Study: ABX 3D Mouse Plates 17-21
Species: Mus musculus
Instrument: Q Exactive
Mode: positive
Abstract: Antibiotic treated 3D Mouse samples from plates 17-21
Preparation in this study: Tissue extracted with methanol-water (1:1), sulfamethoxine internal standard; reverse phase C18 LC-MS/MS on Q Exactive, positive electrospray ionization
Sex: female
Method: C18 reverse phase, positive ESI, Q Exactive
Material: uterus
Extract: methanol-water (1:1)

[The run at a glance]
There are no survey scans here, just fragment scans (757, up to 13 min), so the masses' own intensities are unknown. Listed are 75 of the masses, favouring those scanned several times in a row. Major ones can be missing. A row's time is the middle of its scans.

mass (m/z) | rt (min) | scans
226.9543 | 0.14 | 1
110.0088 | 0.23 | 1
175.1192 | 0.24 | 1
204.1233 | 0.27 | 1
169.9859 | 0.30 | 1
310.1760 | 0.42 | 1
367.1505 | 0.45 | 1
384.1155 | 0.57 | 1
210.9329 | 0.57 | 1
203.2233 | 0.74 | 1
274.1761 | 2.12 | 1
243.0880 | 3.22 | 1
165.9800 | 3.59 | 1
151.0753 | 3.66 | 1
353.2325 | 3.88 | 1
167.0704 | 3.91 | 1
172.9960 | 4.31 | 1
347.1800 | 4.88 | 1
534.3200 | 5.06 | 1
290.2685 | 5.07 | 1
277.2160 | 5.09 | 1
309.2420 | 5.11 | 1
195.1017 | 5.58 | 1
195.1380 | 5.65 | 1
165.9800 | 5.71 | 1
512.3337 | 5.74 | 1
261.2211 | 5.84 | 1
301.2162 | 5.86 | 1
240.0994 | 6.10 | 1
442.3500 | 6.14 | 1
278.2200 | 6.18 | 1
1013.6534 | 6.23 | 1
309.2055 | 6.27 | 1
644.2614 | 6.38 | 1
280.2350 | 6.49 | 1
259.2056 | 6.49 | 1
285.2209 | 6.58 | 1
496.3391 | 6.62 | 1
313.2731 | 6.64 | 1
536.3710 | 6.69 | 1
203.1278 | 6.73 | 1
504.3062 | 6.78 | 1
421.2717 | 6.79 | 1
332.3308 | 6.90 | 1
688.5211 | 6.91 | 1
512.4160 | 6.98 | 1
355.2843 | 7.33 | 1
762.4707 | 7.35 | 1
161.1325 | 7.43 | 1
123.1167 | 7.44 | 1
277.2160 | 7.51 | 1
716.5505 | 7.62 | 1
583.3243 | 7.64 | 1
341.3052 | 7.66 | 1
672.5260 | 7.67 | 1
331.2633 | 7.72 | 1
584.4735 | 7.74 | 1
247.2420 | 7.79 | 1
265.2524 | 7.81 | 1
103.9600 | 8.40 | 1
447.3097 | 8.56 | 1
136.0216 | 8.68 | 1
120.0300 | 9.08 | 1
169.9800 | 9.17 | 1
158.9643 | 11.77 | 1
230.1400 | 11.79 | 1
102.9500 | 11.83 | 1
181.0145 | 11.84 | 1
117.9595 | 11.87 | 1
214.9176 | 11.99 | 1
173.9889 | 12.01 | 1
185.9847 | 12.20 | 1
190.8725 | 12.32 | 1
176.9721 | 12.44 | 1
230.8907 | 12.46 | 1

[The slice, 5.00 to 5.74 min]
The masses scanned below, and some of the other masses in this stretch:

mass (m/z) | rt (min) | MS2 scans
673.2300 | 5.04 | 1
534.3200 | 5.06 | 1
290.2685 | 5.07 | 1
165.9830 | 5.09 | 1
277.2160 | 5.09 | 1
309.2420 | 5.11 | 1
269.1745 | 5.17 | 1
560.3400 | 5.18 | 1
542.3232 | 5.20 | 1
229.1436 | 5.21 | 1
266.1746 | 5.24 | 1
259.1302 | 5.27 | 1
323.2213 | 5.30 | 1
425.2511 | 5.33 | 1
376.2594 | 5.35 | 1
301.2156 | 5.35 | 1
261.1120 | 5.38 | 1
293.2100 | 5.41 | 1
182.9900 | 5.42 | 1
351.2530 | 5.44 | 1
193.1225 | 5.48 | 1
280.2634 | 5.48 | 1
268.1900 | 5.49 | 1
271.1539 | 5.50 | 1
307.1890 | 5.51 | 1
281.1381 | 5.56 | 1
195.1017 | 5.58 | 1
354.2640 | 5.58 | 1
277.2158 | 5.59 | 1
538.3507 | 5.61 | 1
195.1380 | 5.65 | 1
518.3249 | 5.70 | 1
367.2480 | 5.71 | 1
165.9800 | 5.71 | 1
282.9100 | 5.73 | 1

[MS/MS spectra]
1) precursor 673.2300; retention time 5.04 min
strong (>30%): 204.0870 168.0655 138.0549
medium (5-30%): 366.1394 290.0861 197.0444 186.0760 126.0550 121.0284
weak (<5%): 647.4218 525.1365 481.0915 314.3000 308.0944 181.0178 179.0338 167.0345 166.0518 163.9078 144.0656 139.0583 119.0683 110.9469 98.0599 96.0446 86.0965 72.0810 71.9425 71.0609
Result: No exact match. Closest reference: 6'-SLN, CC(=O)NC1C(O)OC(CO)C(OC2OC(COC3(C(=O)O)CC(O)C(NC(C)=O)C(C(O)C(O)CO)O3)C(O)C(O)C2O)C1O ([M+H-H2O]+ 657.2349), shifted by +15.9949 (+O). Ion formula C25H41N2O19+. Likely change: an extra oxygen (hydroxylated or oxidized form).

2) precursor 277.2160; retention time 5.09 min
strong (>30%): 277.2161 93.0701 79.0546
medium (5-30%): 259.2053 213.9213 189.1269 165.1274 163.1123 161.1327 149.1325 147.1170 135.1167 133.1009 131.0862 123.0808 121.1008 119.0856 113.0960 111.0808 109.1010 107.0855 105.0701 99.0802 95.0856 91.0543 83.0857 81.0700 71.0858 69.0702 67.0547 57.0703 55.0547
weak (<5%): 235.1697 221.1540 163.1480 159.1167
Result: Composition C18H29O2+; not identified further. (p = 1.00)

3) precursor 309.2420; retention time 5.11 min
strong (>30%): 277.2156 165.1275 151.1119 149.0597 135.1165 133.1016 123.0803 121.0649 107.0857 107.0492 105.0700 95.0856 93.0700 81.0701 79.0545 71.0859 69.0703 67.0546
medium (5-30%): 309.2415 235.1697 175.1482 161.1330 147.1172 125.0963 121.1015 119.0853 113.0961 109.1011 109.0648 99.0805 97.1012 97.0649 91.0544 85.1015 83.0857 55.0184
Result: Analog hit: FA 18:3;O | [M+H]+ | delta +14.0157 | +CH2. Likely C19H32O3, observed as [M+H]+. Likely change: one more CH2 (methylated form or homolog). The scaffold is a hypothesis.

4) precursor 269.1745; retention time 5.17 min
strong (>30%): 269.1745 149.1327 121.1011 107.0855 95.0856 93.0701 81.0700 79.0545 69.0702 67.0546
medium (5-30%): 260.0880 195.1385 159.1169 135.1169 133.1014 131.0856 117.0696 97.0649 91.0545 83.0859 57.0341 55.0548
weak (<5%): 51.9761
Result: Composition C15H25O4+; not identified further. (p = 1.00)

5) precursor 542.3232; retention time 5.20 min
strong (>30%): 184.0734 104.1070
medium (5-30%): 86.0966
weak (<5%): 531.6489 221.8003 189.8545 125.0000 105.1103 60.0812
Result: [M+H]+ of LPC 20:5, C28H48NO7P (rule-based lipid annotation). The chain is known only by its carbons and double bonds.

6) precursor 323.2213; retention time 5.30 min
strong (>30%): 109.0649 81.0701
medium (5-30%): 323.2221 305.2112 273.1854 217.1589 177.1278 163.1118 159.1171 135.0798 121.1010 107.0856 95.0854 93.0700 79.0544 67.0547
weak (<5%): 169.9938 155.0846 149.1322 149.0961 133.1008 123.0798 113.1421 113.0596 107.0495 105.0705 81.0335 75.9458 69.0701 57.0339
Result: Composition C19H31O4+; not identified further. (p = 0.99)

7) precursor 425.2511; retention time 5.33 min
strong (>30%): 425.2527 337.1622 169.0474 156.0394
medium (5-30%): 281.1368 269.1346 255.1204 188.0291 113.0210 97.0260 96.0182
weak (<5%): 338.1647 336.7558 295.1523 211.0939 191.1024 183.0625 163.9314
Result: Ion C21H38NaO7+, likely [M+Na]+ of C21H38O7; structure open. (p = 0.94)

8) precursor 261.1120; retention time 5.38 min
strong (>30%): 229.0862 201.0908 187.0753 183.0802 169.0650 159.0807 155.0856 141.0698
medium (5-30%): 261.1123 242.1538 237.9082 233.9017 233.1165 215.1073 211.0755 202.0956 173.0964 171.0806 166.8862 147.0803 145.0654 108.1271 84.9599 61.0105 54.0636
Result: Composition C15H17O4+; not identified further. (p = 0.99)

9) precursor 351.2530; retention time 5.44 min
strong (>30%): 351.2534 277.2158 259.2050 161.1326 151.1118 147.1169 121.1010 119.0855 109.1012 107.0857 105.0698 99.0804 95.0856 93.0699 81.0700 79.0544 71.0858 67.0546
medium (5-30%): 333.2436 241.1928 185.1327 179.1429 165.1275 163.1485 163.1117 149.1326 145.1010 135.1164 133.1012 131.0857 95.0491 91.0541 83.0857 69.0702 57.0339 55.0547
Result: Composition C21H35O4+; not identified further. (p = 1.00)

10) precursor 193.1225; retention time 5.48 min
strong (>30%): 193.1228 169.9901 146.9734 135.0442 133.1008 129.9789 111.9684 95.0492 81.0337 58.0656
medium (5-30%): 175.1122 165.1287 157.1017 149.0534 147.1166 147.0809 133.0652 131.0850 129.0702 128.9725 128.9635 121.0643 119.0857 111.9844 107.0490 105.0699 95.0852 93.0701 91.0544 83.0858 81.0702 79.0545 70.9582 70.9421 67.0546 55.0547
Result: Composition C12H17O2+; not identified further. (p = 0.98).
Possible structures for C12H18O3 [M+H-H2O]+ (probability):
  2-furan-octanoic acid, O=C(O)CCCCCCCc1ccco1, p=46%
  Jasmonic acid, CCC=CCC1C(=O)CCC1CC(=O)O, p=5%
  none of these, p=49%

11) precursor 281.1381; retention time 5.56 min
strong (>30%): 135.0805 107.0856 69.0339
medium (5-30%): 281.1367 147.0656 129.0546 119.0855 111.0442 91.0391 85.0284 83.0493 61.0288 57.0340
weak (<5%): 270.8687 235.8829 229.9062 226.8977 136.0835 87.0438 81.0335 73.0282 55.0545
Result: Composition C15H21O5+; not identified further. (p = 1.00).
Possible structures for C15H22O6 [M+H-H2O]+ (probability):
  Cc1ccc(C2OC(CO)C(O)C(C(O)CO)O2)cc1C, p=27%
  Cc1ccc(C2OCC(O)C(C(O)C(O)CO)O2)cc1C, p=9%
  Cc1ccc(C2OCC(O)C(C(O)C(O)CO)O2)c(C)c1, p=7%
  none of these, p=57%

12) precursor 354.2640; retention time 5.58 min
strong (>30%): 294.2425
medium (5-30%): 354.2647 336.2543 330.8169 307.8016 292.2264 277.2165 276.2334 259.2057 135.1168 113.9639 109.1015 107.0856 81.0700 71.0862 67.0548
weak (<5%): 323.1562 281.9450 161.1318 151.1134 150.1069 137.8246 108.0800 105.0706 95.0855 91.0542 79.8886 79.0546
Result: Composition C20H36NO4+; not identified further. (p = 1.00)

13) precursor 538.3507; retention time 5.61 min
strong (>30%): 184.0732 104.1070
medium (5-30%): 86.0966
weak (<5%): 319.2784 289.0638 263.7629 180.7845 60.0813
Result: [M+H]+ of LPC 18:1;O, C26H52NO8P. (p = 0.91)

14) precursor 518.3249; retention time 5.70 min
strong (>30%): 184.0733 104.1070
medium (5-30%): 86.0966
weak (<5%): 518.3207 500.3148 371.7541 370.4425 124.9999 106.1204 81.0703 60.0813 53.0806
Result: Level 3: LPC 18:3 | C26H48NO7P | [M+H]+. The chain is known only by its carbons and double bonds.

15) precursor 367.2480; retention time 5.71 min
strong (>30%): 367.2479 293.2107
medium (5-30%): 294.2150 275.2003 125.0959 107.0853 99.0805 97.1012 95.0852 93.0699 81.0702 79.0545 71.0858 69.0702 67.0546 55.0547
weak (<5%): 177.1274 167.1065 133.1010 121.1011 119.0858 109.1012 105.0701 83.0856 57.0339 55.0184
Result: Composition C21H35O5+; not identified further. (p = 0.96)

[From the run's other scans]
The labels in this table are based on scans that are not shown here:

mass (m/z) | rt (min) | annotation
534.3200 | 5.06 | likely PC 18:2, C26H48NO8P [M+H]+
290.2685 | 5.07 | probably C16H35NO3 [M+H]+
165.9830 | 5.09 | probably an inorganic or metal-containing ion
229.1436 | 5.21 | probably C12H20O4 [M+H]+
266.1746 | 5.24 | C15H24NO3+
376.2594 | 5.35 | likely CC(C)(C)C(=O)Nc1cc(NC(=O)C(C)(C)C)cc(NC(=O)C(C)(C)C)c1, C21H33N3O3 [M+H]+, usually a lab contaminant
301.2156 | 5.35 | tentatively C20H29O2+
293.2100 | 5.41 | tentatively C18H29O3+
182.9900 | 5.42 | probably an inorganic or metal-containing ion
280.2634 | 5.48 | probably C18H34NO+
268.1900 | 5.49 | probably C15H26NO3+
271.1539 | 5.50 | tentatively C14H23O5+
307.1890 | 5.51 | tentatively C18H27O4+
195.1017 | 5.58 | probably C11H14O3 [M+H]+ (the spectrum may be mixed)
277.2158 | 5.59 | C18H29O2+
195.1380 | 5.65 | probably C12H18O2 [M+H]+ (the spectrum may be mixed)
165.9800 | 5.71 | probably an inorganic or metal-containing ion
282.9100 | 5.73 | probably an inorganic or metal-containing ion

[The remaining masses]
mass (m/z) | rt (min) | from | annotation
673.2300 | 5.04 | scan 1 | C25H41N2O19+
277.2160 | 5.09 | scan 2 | C18H29O2+
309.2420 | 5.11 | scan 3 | probably C19H32O3 [M+H]+
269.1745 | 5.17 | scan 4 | C15H25O4+
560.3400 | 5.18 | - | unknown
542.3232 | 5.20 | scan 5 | LPC 20:5, C28H48NO7P [M+H]+
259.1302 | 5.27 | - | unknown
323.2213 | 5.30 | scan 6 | C19H31O4+
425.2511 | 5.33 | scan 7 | probably C21H38O7 [M+Na]+
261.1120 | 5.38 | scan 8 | C15H17O4+
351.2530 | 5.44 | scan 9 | C21H35O4+
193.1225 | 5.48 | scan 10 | C12H17O2+
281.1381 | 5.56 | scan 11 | C15H21O5+
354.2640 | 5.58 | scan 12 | C20H36NO4+
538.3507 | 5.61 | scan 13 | LPC 18:1;O, C26H52NO8P [M+H]+
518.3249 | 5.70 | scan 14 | LPC 18:3, C26H48NO7P [M+H]+
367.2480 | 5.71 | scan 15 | C21H35O5+